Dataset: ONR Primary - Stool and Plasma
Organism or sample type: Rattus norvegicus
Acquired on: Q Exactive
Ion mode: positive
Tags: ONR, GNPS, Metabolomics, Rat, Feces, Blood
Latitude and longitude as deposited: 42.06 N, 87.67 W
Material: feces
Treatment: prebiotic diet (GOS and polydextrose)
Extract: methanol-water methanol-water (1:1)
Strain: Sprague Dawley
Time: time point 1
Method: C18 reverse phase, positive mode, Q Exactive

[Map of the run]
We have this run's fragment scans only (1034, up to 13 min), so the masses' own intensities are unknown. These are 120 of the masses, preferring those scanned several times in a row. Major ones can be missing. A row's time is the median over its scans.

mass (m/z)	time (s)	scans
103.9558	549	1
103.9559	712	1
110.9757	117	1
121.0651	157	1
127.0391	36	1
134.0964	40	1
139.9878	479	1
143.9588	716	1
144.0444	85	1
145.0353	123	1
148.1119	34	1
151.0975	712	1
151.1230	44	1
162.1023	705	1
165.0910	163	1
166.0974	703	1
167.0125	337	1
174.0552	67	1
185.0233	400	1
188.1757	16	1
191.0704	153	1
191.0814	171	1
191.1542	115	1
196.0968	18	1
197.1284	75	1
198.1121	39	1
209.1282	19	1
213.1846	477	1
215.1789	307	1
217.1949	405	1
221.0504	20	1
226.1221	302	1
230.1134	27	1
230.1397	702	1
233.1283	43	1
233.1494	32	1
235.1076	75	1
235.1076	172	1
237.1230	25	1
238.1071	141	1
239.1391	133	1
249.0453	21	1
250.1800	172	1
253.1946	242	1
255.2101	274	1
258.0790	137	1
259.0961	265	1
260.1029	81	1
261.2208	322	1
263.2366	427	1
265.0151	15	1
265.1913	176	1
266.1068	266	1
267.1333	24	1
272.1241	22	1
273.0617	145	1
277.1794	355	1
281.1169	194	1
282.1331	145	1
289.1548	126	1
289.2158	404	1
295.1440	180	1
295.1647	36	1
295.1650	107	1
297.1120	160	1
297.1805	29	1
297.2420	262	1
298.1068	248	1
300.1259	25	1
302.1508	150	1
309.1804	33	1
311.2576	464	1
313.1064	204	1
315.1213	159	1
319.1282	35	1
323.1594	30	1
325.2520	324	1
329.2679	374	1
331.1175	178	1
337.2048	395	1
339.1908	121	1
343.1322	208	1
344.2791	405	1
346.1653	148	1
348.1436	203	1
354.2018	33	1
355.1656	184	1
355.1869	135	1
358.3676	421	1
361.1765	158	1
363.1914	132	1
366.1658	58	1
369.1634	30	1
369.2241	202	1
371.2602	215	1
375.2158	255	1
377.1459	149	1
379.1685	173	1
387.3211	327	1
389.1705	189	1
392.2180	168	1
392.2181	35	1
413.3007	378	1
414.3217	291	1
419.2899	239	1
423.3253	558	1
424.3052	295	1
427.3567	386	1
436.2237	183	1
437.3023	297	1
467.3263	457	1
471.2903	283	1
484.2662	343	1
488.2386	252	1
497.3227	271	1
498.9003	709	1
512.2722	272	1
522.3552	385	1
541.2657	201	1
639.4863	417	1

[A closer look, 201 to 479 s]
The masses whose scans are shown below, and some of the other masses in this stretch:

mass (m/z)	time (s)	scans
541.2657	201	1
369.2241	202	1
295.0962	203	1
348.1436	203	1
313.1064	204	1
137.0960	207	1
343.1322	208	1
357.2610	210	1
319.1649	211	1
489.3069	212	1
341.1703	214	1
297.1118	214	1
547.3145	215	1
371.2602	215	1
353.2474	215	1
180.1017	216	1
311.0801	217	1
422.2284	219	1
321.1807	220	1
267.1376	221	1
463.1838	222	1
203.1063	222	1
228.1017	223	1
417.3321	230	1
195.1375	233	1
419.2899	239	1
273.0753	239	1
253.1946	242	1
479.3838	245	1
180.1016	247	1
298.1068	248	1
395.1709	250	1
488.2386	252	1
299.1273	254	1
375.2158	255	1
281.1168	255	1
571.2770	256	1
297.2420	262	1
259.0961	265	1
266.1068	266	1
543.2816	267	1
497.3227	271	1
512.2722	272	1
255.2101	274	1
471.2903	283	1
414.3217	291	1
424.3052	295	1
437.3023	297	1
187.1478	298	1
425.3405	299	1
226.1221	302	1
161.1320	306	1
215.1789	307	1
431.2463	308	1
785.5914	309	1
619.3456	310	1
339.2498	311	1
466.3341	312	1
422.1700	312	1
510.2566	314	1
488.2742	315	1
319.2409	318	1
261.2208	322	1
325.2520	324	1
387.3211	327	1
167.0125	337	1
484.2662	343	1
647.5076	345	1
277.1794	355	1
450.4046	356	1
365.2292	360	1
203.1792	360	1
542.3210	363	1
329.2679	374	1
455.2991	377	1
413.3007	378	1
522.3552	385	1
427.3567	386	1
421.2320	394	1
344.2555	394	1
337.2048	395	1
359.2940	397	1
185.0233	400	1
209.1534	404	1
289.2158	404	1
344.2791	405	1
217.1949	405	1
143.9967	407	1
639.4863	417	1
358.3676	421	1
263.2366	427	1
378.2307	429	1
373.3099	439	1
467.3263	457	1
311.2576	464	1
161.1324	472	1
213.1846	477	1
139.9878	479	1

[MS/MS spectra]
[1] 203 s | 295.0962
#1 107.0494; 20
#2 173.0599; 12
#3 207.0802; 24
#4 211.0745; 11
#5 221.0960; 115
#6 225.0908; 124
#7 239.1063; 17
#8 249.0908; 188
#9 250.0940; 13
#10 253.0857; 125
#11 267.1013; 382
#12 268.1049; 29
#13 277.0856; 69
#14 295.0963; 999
The ion is C18H15O4+. Estimated probability 1.00.
Annotated peaks: m/z 295.0963 C18H15O4+ precursor; m/z 277.0856 C18H13O3+ (loss of H2O); m/z 267.1013 C17H15O3+ (loss of CO); m/z 253.0857 C16H13O3+ (loss of C2H2O); m/z 249.0908 C17H13O2+ (loss of CH2O2); m/z 239.1063 C16H15O2+ (loss of C2O2); m/z 225.0908 C15H13O2+ (loss of C3H2O2); m/z 221.0960 C16H13O+ (loss of C2H2O3); m/z 207.0802 C15H11O+ (loss of C3H4O3); m/z 107.0494 C7H7O+ (loss of C11H8O3)

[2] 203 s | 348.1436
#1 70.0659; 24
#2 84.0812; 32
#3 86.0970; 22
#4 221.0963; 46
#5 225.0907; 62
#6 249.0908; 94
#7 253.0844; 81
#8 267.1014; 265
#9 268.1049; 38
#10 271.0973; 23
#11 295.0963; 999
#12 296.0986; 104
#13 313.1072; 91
Likely formula C18H18O6 ([M+NH4]+, ion C18H22NO6+). Estimated probability 0.96.
Chance of each structure for C18H18O6 [M+NH4]+: O=C(O)CCc1ccc(O)c(-c2cc(CCC(=O)O)ccc2O)c1 (0.09); 2,2-bis(3-hydroxyphenyl)hexanedioic acid, O=C(O)CCCC(C(=O)O)(c1cccc(O)c1)c1cccc(O)c1 (0.04); O=C(O)CCc1cccc(O)c1-c1c(O)cccc1CCC(=O)O (in silico) (0.03); other (0.84)
Annotated peaks: m/z 313.1072 C18H17O5+ (loss of H2O + NH3); m/z 295.0963 C18H15O4+ (loss of 2 H2O + NH3); m/z 267.1014 C17H15O3+; m/z 249.0908 C17H13O2+; m/z 225.0907 C15H13O2+ (loss of C3H9NO4); m/z 221.0963 C16H13O+

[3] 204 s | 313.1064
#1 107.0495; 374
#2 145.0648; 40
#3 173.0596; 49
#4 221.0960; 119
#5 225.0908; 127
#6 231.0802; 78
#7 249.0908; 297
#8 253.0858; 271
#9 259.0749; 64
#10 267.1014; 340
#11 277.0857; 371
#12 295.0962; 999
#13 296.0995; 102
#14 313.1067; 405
Comes out with scan 2, and the two masses fit one molecule, C18H18O6, as [M+NH4]+ there and [M+H-H2O]+ here. That would make the ion C18H17O5+.
Annotated peaks: m/z 313.1067 C18H17O5+ precursor; m/z 295.0962 C18H15O4+ (loss of H2O); m/z 277.0857 C18H13O3+ (loss of 2 H2O); m/z 267.1014 C17H15O3+ (loss of CH2O2); m/z 259.0749 C18H11O2+ (loss of 3 H2O); m/z 253.0858 C16H13O3+ (loss of C2H4O2); m/z 249.0908 C17H13O2+ (loss of CH2O2 + H2O); m/z 231.0802 C17H11O+; m/z 225.0908 C15H13O2+ (loss of C3H4O3); m/z 221.0960 C16H13O+ (loss of C2H4O4); m/z 173.0596 C11H9O2+ (loss of C7H8O3); m/z 107.0495 C7H7O+

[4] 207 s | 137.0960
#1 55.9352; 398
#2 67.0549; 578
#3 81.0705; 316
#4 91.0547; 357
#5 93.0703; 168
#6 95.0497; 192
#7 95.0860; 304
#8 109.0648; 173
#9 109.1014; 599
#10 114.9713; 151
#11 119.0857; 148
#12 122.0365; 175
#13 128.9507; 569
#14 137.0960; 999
The ion is C9H13O+. Estimated probability 1.00.
Annotated peaks: m/z 137.0960 C9H13O+ precursor; m/z 119.0857 C9H11+ (loss of H2O); m/z 109.1014 C8H13+ (loss of CO); m/z 109.0648 C7H9O+ (loss of C2H4); m/z 95.0860 C7H11+ (loss of C2H2O); m/z 95.0497 C6H7O+ (loss of C3H6); m/z 93.0703 C7H9+ (loss of C2H4O); m/z 91.0547 C7H7+ (loss of C2H6O); m/z 81.0705 C6H9+ (loss of C3H4O); m/z 67.0549 C5H7+ (loss of C4H6O)

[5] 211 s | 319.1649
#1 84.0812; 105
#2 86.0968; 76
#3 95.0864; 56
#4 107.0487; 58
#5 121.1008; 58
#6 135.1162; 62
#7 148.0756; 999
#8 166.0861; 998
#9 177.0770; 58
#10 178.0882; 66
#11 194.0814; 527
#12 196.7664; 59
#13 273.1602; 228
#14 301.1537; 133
Likely formula C17H22N2O4 ([M+H]+, ion C17H23N2O4+). Estimated probability 0.93.
Annotated peaks: m/z 273.1602 C16H21N2O2+ (loss of CH2O2); m/z 194.0814 C10H12NO3+ (loss of C7H11NO); m/z 166.0861 C9H12NO2+ (loss of C8H11NO2); m/z 148.0756 C9H10NO+ (loss of C8H13NO3); m/z 135.1162 C10H15+ (loss of C7H8N2O4); m/z 121.1008 C9H13+ (loss of C8H10N2O4); m/z 107.0487 C7H7O+; m/z 95.0864 C7H11+; m/z 86.0968 C5H12N+; m/z 84.0812 C5H10N+

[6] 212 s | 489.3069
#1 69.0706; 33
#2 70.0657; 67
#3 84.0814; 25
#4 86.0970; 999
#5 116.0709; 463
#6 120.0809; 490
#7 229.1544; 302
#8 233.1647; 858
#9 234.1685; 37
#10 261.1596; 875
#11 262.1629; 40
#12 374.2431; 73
Likely formula C26H40N4O5 ([M+H]+, ion C26H41N4O5+). Estimated probability 0.99. Likely class: Polypeptides.
Chance of each structure for C26H40N4O5 [M+H]+: CCC(C)C(N)C(=O)NC(Cc1ccccc1)C(=O)NC(C(=O)N1CCCC1C(=O)O)C(C)CC (in silico) (0.09); CCC(C)C(N)C(=O)NC(Cc1ccccc1)C(=O)NC(CC(C)C)C(=O)N1CCCC1C(=O)O (in silico) (0.03); CCC(C)C(NC(=O)C(Cc1ccccc1)NC(=O)C(N)CC(C)C)C(=O)N1CCCC1C(=O)O (in silico) (0.03); other (0.85)
Annotated peaks: m/z 261.1596 C15H21N2O2+; m/z 233.1647 C14H21N2O+; m/z 229.1544 C11H21N2O3+; m/z 120.0809 C8H10N+; m/z 116.0709 C5H10NO2+; m/z 86.0970 C5H12N+; m/z 70.0657 C4H8N+

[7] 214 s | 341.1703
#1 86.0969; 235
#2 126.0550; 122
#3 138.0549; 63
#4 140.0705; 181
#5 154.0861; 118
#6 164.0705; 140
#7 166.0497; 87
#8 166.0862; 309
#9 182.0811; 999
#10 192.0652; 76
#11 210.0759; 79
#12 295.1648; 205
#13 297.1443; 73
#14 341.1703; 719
The ion is C16H25N2O6+. Estimated probability 0.99. Likely class: Carboxylic acids and derivatives.
Annotated peaks: m/z 341.1703 C16H25N2O6+ precursor; m/z 297.1443 C14H21N2O5+ (loss of C2H4O); m/z 210.0759 C10H12NO4+ (loss of C6H13NO2); m/z 192.0652 C10H10NO3+ (loss of C6H15NO3); m/z 182.0811 C9H12NO3+ (loss of C7H13NO3); m/z 166.0862 C9H12NO2+ (loss of C7H13NO4); m/z 166.0497 C8H8NO3+ (loss of C8H17NO3); m/z 164.0705 C9H10NO2+ (loss of C7H15NO4); m/z 154.0861 C8H12NO2+ (loss of C8H13NO4); m/z 140.0705 C7H10NO2+; m/z 138.0549 C7H8NO2+; m/z 126.0550 C6H8NO2+; m/z 86.0969 C5H12N+

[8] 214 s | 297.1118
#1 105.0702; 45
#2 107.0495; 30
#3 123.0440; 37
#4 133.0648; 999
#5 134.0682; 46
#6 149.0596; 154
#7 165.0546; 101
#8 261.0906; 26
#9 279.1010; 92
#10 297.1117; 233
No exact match. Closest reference: Enterolactone, O=C1OCC(Cc2cccc(O)c2)C1Cc1cccc(O)c1 ([M+H-H2O]+ 281.1172), shifted by +15.9949 (+O). That gives C18H17O4+. Suggests an extra oxygen (hydroxylated or oxidized form). The link is tentative.
Annotated peaks: m/z 297.1117 C18H17O4+ precursor; m/z 261.0906 C18H13O2+ (loss of 2 H2O); m/z 165.0546 C9H9O3+ (loss of C9H8O); m/z 149.0596 C9H9O2+ (loss of C9H8O2); m/z 133.0648 C9H9O+ (loss of C9H8O3); m/z 123.0440 C7H7O2+ (loss of C11H10O2); m/z 107.0495 C7H7O+ (loss of C11H10O3); m/z 105.0702 C8H9+ (loss of C10H8O4)

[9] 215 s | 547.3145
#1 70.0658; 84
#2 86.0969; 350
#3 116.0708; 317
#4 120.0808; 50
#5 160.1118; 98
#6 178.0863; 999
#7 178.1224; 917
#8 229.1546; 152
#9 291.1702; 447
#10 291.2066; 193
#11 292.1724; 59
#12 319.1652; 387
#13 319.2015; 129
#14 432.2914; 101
Likely formula C28H42N4O7 ([M+H]+, ion C28H43N4O7+). Estimated probability 0.92.
Annotated peaks: m/z 319.2015 C18H27N2O3+; m/z 319.1652 C17H23N2O4+; m/z 291.2066 C17H27N2O2+; m/z 291.1702 C16H23N2O3+; m/z 229.1546 C11H21N2O3+; m/z 178.1224 C11H16NO+; m/z 178.0863 C10H12NO2+; m/z 160.1118 C11H14N+; m/z 120.0808 C8H10N+; m/z 116.0708 C5H10NO2+; m/z 86.0969 C5H12N+; m/z 70.0658 C4H8N+

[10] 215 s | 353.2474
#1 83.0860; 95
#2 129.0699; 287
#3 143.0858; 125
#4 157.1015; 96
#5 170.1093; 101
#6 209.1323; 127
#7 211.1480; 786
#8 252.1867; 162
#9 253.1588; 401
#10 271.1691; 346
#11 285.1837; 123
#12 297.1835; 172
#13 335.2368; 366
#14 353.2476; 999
The ion is C24H33O2+. Estimated probability 0.94. Likely class: Steroids and steroid derivatives.
Annotated peaks: m/z 353.2476 C24H33O2+ precursor; m/z 335.2368 C24H31O+ (loss of H2O); m/z 271.1691 C18H23O2+ (loss of C6H10); m/z 253.1588 C18H21O+ (loss of C6H12O); m/z 211.1480 C16H19+ (loss of C8H14O2); m/z 209.1323 C16H17+ (loss of C8H16O2); m/z 170.1093 C13H14+•; m/z 157.1015 C12H13+ (loss of C12H20O2); m/z 143.0858 C11H11+; m/z 129.0699 C10H9+; m/z 83.0860 C6H11+

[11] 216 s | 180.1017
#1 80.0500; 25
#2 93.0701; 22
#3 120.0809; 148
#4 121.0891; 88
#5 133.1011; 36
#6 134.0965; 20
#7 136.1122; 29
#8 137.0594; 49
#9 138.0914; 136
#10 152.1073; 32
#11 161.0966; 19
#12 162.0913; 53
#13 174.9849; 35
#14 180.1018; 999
The ion is C10H14NO2+. Estimated probability 0.99.
Annotated peaks: m/z 180.1018 C10H14NO2+ precursor; m/z 162.0913 C10H12NO+ (loss of H2O); m/z 152.1073 C9H14NO+ (loss of CO); m/z 138.0914 C8H12NO+ (loss of C2H2O); m/z 137.0594 C8H9O2+ (loss of C2H5N); m/z 136.1122 C9H14N+ (loss of CO2); m/z 134.0965 C9H12N+ (loss of CH2O2); m/z 121.0891 C8H11N+•; m/z 120.0809 C8H10N+ (loss of C2H4O2); m/z 93.0701 C7H9+ (loss of C3H5NO2); m/z 80.0500 C5H6N+ (loss of C5H8O2)

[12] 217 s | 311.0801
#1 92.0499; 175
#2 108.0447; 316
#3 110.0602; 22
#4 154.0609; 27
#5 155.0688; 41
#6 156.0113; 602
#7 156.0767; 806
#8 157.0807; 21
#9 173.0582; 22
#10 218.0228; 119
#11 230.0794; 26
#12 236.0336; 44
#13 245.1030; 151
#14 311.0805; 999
Level 2: Sulfadimethoxine | C12H14N4O4S | [M+H]+ | COc1cc(NS(=O)(=O)c2ccc(N)cc2)nc(OC)n1 Could also be Sulfadoxine (COc1ncnc(NS(=O)(=O)c2ccc(N)cc2)c1OC). (Benzenoids > Benzene and substituted derivatives).
Annotated peaks: m/z 311.0805 C12H15N4O4S+ precursor; m/z 245.1030 C12H13N4O2+ (loss of H2O2S); m/z 218.0228 C6H8N3O4S+ (loss of C6H7N); m/z 156.0767 C6H10N3O2+ (loss of C6H5NO2S); m/z 156.0113 C6H6NO2S+ (loss of C6H9N3O2); m/z 154.0609 C6H8N3O2+ (loss of C6H7NO2S); m/z 110.0602 C6H8NO+; m/z 108.0447 C6H6NO+; m/z 92.0499 C6H6N+

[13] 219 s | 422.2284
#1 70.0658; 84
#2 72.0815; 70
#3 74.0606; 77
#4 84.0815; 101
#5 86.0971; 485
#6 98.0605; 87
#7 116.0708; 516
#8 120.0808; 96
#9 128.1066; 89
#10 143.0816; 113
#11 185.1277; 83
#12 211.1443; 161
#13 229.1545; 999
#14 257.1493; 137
Likely formula C21H31N3O6 ([M+H]+, ion C21H32N3O6+). Estimated probability 0.95. Likely class: Carboxylic acids and derivatives.
Annotated peaks: m/z 257.1493 C12H21N2O4+ (loss of C9H11NO2); m/z 229.1545 C11H21N2O3+ (loss of C10H11NO3); m/z 211.1443 C11H19N2O2+; m/z 143.0816 C6H11N2O2+; m/z 128.1066 C7H14NO+; m/z 120.0808 C8H10N+; m/z 116.0708 C5H10NO2+; m/z 98.0605 C5H8NO+; m/z 86.0971 C5H12N+; m/z 84.0815 C5H10N+; m/z 74.0606 C3H8NO+; m/z 72.0815 C4H10N+; m/z 70.0658 C4H8N+

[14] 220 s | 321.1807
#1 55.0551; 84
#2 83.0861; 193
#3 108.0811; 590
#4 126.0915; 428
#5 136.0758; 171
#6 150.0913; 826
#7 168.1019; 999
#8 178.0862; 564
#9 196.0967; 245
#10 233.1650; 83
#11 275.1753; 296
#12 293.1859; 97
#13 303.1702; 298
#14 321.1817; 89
Likely formula C17H24N2O4 ([M+H]+, ion C17H25N2O4+). Estimated probability 0.92.
Annotated peaks: m/z 321.1817 C17H25N2O4+ precursor; m/z 303.1702 C17H23N2O3+ (loss of H2O); m/z 293.1859 C16H25N2O3+ (loss of CO); m/z 275.1753 C16H23N2O2+ (loss of CH2O2); m/z 233.1650 C14H21N2O+ (loss of C3H4O3); m/z 196.0967 C10H14NO3+ (loss of C7H11NO); m/z 178.0862 C10H12NO2+ (loss of C7H13NO2); m/z 168.1019 C9H14NO2+ (loss of C8H11NO2); m/z 150.0913 C9H12NO+ (loss of C8H13NO3); m/z 136.0758 C8H10NO+ (loss of C9H15NO3); m/z 126.0915 C7H12NO+ (loss of C10H13NO3); m/z 108.0811 C7H10N+; m/z 83.0861 C6H11+; m/z 55.0551 C4H7+

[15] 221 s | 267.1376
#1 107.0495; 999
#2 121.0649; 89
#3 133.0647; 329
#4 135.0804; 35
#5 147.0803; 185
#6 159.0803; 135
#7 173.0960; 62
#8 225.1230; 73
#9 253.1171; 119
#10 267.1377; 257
The ion is C18H19O2+. Estimated probability 1.00.
Annotated peaks: m/z 267.1377 C18H19O2+ precursor; m/z 173.0960 C12H13O+ (loss of C6H6O); m/z 159.0803 C11H11O+ (loss of C7H8O); m/z 147.0803 C10H11O+ (loss of C8H8O); m/z 133.0647 C9H9O+ (loss of C9H10O); m/z 121.0649 C8H9O+ (loss of C10H10O); m/z 107.0495 C7H7O+ (loss of C11H12O)

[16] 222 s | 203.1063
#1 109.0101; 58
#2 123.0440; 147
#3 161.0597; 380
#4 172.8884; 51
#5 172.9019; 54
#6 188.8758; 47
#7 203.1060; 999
The ion is C13H15O2+. Estimated probability 0.97.
Annotated peaks: m/z 203.1060 C13H15O2+ precursor; m/z 161.0597 C10H9O2+ (loss of C3H6); m/z 123.0440 C7H7O2+ (loss of C6H8)

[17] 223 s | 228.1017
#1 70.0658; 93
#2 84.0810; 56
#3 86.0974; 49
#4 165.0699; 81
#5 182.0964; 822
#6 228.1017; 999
Likely formula C14H13NO2 ([M+H]+, ion C14H14NO2+). Estimated probability 0.72.
Annotated peaks: m/z 228.1017 C14H14NO2+ precursor; m/z 182.0964 C13H12N+ (loss of CH2O2); m/z 165.0699 C13H9+ (loss of CH5NO2); m/z 70.0658 C4H8N+ (loss of C10H6O2)

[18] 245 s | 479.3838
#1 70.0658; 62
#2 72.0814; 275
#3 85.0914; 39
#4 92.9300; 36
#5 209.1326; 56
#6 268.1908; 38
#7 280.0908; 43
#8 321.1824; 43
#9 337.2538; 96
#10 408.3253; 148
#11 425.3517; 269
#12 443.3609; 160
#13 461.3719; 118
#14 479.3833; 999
[M+H]+ of C28H50N2O4; probably Putrescine-CA, CC(CCC(=O)NCCCCN)C1CCC2C3C(O)CC4CC(O)CCC4(C)C3CC(O)C12C or a near isomer. Estimated probability 0.89. Likely class: Steroids and steroid derivatives.
Chance of each structure for C28H50N2O4 [M+H]+: Putrescine-CA, CC(CCC(=O)NCCCCN)C1CCC2C3C(O)CC4CC(O)CCC4(C)C3CC(O)C12C (0.23); CC(CCC(=O)NCCCCN)C1C(O)CC2C3C(O)CC4CC(O)CCC4(C)C3CCC21C (in silico) (0.06); other (0.71)
Annotated peaks: m/z 479.3833 C28H51N2O4+ precursor; m/z 408.3253 C25H44O4+•; m/z 268.1908 C15H26NO3+; m/z 209.1326 C16H17+; m/z 72.0814 C4H10N+; m/z 70.0658 C4H8N+

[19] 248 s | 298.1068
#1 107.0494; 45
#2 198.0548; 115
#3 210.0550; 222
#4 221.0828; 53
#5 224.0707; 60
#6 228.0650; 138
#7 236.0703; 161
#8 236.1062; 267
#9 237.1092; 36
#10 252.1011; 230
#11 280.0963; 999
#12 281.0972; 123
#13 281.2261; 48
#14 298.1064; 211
Likely formula C17H15NO4 ([M+H]+, ion C17H16NO4+).

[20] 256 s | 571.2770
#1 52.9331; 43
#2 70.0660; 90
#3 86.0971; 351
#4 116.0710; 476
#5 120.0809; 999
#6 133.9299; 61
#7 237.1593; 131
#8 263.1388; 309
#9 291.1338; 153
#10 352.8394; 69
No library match. No confident formula. Small ions: 120.0809 C8H10N+, 116.0710 C5H10NO2+, 86.0971 C5H12N+. Possible markers: 120.0809 (phenylalanine immonium), 86.0971 (leucine or isoleucine immonium).

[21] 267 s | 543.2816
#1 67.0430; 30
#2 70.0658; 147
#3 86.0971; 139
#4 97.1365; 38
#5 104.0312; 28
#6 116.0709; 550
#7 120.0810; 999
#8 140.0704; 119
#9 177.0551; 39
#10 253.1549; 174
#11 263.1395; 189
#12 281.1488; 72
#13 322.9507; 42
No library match. No confident formula. Small ions: 140.0704 C7H10NO2+, 120.0810 C8H10N+, 116.0709 C5H10NO2+, 86.0971 C5H12N+, 70.0658 C4H8N+. Possible markers: 120.0810 (phenylalanine immonium).

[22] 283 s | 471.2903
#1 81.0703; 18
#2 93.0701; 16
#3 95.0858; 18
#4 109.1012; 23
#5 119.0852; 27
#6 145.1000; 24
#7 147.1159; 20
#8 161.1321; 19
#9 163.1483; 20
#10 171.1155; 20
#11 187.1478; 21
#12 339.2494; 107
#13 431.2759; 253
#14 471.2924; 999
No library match. No confident formula. Precursor loses C5H8O4 to 339.2494. Small ions: 163.1483 C12H19+, 119.0852 C9H11+, 109.1012 C8H13+, 95.0858 C7H11+, 93.0701 C7H9+, 81.0703 C6H9+.

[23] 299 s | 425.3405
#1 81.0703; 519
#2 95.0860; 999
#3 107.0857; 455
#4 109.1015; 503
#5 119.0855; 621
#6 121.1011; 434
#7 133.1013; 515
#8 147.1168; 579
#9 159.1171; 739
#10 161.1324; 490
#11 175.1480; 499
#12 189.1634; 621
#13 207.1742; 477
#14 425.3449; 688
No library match. No confident formula. Small ions: 161.1324 C12H17+, 159.1171 C12H15+, 147.1168 C11H15+, 133.1013 C10H13+, 121.1011 C9H13+, 119.0855 C9H11+, 109.1015 C8H13+, 107.0857 C8H11+, 95.0860 C7H11+, 81.0703 C6H9+.

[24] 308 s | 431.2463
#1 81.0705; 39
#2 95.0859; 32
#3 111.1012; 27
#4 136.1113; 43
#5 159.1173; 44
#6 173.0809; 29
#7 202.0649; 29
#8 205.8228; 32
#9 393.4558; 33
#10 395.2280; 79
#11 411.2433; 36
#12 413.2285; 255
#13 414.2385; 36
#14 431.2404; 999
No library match. No confident formula. Small ions: 159.1173 C12H15+, 95.0859 C7H11+, 81.0705 C6H9+.

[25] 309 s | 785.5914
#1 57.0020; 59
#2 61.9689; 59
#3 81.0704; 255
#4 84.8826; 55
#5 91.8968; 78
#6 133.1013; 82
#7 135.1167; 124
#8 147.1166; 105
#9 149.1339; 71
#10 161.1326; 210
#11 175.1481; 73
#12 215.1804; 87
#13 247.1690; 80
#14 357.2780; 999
The ion is C48H81O8+.

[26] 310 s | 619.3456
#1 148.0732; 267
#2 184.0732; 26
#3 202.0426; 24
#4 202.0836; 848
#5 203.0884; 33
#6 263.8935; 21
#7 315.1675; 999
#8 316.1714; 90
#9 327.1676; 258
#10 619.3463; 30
[M+Na]+ of C33H48N4O6, probably Stercobilinogen, CCC1C(=O)NC(Cc2[nH]c(Cc3[nH]c(CC4NC(=O)C(C)C4CC)c(C)c3CCC(=O)O)c(CCC(=O)O)c2C)C1C. Estimated probability 0.77.
Chance of each structure for C33H48N4O6 [M+Na]+: Stercobilinogen, CCC1C(=O)NC(Cc2[nH]c(Cc3[nH]c(CC4NC(=O)C(C)C4CC)c(C)c3CCC(=O)O)c(CCC(=O)O)c2C)C1C (0.77); other (0.23)
Annotated peaks: m/z 619.3463 C33H48N4NaO6+ precursor; m/z 148.0732 C7H11NNaO+

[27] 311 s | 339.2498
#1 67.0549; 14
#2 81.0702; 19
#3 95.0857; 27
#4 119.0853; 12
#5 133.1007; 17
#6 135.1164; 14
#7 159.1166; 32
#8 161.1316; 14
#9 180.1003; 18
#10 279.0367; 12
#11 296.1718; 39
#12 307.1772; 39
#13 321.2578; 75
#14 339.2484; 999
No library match. No confident formula. Small ions: 119.0853 C9H11+, 95.0857 C7H11+, 81.0702 C6H9+, 67.0549 C5H7+.

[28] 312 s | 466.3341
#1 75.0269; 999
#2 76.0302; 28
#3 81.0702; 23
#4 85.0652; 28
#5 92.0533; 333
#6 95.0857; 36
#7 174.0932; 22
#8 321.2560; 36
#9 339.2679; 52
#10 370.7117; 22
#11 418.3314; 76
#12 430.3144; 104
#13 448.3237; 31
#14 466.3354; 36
Tentatively CSCCNC(=O)CCC(C)C1CCC2C3CCC4CC(O)CCC4(C)C3CC(O)C12C or a related isomer (C27H47NO3S, [M+H]+). Estimated probability 0.52. Likely class: Steroids and steroid derivatives.
Chance of each structure for C27H47NO3S [M+H]+: CSCCNC(=O)CCC(C)C1CCC2C3CCC4CC(O)CCC4(C)C3CC(O)C12C (0.31); CSCCNC(=O)CCC(C)C1CCC2C3C(O)CC4CC(O)CCC4(C)C3CCC12C (0.19); other (0.50)
Annotated peaks: m/z 466.3354 C27H48NO3S+ precursor; m/z 430.3144 C27H44NOS+ (loss of 2 H2O); m/z 418.3314 C26H44NO3+ (loss of CH4S); m/z 339.2679 C24H35O+; m/z 92.0533 C3H10NS+; m/z 75.0269 C3H7S+

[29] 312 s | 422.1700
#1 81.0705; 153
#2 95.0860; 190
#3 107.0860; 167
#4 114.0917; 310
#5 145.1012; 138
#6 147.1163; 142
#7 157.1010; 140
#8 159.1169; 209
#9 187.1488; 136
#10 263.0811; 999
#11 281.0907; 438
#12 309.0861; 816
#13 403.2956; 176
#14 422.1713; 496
Likely formula C23H23N3O5 ([M+H]+, ion C23H24N3O5+). Estimated probability 0.76.
Annotated peaks: m/z 422.1713 C23H24N3O5+ precursor; m/z 263.0811 C16H11N2O2+ (loss of C7H13NO3); m/z 187.1488 C14H19+; m/z 159.1169 C12H15+; m/z 157.1010 C12H13+; m/z 147.1163 C11H15+; m/z 145.1012 C11H13+; m/z 114.0917 C6H12NO+; m/z 107.0860 C8H11+; m/z 95.0860 C7H11+; m/z 81.0705 C6H9+

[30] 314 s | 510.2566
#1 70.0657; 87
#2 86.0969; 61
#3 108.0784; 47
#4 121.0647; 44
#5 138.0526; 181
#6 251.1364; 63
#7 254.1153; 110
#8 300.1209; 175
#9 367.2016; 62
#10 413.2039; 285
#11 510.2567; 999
Likely formula C26H37N3O6 ([M+Na]+, ion C26H37N3NaO6+). Estimated probability 0.77.
Annotated peaks: m/z 510.2567 C26H37N3NaO6+ precursor; m/z 367.2016 C22H27N2O3+ (loss of C4H10NNaO3); m/z 300.1209 C15H19NNaO4+; m/z 254.1153 C14H17NNaO2+; m/z 251.1364 C11H20N2NaO3+; m/z 138.0526 C5H9NNaO2+; m/z 121.0647 C8H9O+; m/z 108.0784 C5H11NNa+; m/z 86.0969 C5H12N+; m/z 70.0657 C4H8N+

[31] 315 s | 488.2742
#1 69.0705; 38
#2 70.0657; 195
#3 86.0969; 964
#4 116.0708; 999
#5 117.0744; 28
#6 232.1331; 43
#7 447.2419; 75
Comes out with scan 30, and together they fit one molecule, C26H37N3O6, as [M+Na]+ there and [M+H]+ here. That would make the ion C26H38N3O6+.
Chance of each structure for C26H37N3O6 [M+H]+: CCC(C)C(NC(=O)C(=O)Cc1ccccc1)C(=O)NC(C(=O)N1CCCC1C(=O)O)C(C)CC (in silico) (0.09); CCC(C)C(NC(=O)C(CC(C)C)NC(=O)C(=O)Cc1ccccc1)C(=O)N1CCCC1C(=O)O (in silico) (0.03); other (0.88)
Annotated peaks: m/z 232.1331 C14H18NO2+; m/z 116.0708 C5H10NO2+; m/z 86.0969 C5H12N+; m/z 70.0657 C4H8N+

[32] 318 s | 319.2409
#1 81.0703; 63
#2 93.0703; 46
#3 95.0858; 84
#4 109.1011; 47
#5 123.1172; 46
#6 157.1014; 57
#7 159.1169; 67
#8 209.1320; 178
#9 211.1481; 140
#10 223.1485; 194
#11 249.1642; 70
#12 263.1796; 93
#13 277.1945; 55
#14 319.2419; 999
Best ion formula, uncertain: C24H31+. Estimated probability 0.77.
Annotated peaks: m/z 319.2419 C24H31+ precursor; m/z 263.1796 C20H23+ (loss of C4H8); m/z 249.1642 C19H21+ (loss of C5H10); m/z 223.1485 C17H19+ (loss of C7H12); m/z 211.1481 C16H19+ (loss of C8H12); m/z 209.1320 C16H17+ (loss of C8H14); m/z 159.1169 C12H15+ (loss of C12H16); m/z 157.1014 C12H13+ (loss of C12H18); m/z 123.1172 C9H15+ (loss of C15H16); m/z 109.1011 C8H13+; m/z 95.0858 C7H11+; m/z 93.0703 C7H9+; m/z 81.0703 C6H9+

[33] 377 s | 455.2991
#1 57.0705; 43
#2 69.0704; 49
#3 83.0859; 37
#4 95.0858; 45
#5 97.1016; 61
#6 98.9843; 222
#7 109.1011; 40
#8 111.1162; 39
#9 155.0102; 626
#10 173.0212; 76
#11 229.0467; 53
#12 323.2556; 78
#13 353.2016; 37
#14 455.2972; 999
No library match. No confident formula. Small ions: 109.1011 C8H13+, 97.1016 C7H13+, 95.0858 C7H11+, 83.0859 C6H11+, 69.0704 C5H9+, 57.0705 C4H9+.

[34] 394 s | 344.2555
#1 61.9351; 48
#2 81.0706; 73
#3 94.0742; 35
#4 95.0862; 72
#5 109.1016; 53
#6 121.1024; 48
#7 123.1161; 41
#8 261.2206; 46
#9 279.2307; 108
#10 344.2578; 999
Best ion formula, uncertain: C20H35NNaO2+. Estimated probability 0.50.
Annotated peaks: m/z 344.2578 C20H35NNaO2+ precursor; m/z 279.2307 C16H32NaO2+ (loss of C4H3N); m/z 123.1161 C9H15+; m/z 121.1024 C9H13+; m/z 109.1016 C8H13+; m/z 95.0862 C7H11+; m/z 81.0706 C6H9+

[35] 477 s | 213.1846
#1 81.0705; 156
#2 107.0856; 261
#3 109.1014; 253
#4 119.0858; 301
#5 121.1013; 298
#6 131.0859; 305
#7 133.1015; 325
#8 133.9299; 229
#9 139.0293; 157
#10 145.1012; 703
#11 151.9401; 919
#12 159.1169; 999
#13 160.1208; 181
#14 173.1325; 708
The ion is C13H25O2+. This scan alone may not settle the call. Much of the strong signal is not assigned to this ion.

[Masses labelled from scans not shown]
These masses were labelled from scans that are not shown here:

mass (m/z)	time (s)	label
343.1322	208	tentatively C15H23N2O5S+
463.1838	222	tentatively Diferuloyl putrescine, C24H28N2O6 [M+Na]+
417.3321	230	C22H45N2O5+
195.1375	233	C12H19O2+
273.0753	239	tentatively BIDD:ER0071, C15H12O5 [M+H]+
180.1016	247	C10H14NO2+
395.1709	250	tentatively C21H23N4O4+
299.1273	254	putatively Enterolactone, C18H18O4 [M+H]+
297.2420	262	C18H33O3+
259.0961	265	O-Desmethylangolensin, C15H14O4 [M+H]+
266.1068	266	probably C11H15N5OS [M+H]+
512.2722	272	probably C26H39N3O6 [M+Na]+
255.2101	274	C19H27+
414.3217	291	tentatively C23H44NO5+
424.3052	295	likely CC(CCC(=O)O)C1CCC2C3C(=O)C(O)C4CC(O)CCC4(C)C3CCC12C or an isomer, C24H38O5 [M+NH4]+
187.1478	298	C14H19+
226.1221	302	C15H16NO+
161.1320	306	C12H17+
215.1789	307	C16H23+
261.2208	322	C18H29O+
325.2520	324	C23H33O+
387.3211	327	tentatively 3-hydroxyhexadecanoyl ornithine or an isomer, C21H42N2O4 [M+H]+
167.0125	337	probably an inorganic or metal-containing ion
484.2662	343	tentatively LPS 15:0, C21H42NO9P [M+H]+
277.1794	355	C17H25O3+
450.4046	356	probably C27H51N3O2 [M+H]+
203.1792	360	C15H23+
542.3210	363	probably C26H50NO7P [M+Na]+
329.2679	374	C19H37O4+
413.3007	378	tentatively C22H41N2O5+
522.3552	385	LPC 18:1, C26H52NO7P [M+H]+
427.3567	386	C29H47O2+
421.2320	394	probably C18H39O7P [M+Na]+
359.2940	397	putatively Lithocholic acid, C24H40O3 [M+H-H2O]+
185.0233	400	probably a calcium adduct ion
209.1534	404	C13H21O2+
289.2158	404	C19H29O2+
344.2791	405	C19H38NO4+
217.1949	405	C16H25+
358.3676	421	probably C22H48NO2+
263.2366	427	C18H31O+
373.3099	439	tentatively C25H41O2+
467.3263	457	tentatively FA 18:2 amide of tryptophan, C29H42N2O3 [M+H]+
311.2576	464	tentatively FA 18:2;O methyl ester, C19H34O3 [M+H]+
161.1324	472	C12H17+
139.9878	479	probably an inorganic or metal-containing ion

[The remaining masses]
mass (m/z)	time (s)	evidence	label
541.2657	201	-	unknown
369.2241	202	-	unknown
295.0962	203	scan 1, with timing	probably [M+H-H2O]+ of the molecule that gives 313.1064 (C18H16O5)
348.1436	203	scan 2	probably C18H18O6 [M+NH4]+
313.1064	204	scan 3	probably C18H16O5 [M+H]+
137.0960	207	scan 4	C9H13O+
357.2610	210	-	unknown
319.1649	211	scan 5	probably C17H22N2O4 [M+H]+
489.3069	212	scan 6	probably C26H40N4O5 [M+H]+
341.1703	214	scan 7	C16H25N2O6+
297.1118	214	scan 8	C18H17O4+
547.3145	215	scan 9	probably C28H42N4O7 [M+H]+
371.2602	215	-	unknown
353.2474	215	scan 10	C24H33O2+
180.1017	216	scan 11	C10H14NO2+
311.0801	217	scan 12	putatively Sulfadimethoxine or an isomer, C12H14N4O4S [M+H]+, often an added standard
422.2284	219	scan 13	probably C21H31N3O6 [M+H]+
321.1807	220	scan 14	probably C17H24N2O4 [M+H]+
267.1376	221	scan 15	C18H19O2+
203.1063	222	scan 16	C13H15O2+
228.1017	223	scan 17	probably C14H13NO2 [M+H]+
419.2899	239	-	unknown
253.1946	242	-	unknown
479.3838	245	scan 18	likely Putrescine-CA or an isomer, C28H50N2O4 [M+H]+
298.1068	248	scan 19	probably C17H15NO4 [M+H]+
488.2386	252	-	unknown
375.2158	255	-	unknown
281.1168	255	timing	probably [M+H-H2O]+ of the molecule that gives 299.1273 (putatively Enterolactone)
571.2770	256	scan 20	unknown
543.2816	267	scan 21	unknown
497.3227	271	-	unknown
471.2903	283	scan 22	unknown
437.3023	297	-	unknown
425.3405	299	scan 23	unknown
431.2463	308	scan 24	unknown
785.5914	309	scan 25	probably C48H81O8+
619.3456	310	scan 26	likely Stercobilinogen, C33H48N4O6 [M+Na]+
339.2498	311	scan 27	unknown
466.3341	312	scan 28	tentatively CSCCNC(=O)CCC(C)C1CCC2C3CCC4CC(O)CCC4(C)C3CC(O)C12C or an isomer, C27H47NO3S [M+H]+
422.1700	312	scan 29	probably C23H23N3O5 [M+H]+
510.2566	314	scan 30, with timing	probably [M+Na]+ of the molecule that gives 488.2742 (C26H37N3O6)
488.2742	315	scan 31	probably C26H37N3O6 [M+H]+
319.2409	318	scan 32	tentatively C24H31+
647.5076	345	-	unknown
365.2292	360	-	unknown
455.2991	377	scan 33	unknown
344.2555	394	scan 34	tentatively C20H35NNaO2+
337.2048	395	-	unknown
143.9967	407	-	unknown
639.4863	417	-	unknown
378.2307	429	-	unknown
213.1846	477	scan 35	probably C13H25O2+ (the spectrum may be mixed)

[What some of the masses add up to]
- At 204 s, 2 masses probably come from one molecule, C18H16O5: 313.1064 [M+H]+ and 295.0962 [M+H-H2O]+.
- At 254 s, 2 masses probably come from one molecule, putatively Enterolactone (C18H18O4): 299.1273 [M+H]+ and 281.1168 [M+H-H2O]+.
- At 315 s, 2 masses probably come from one molecule, C26H37N3O6: 488.2742 [M+H]+ and 510.2566 [M+Na]+.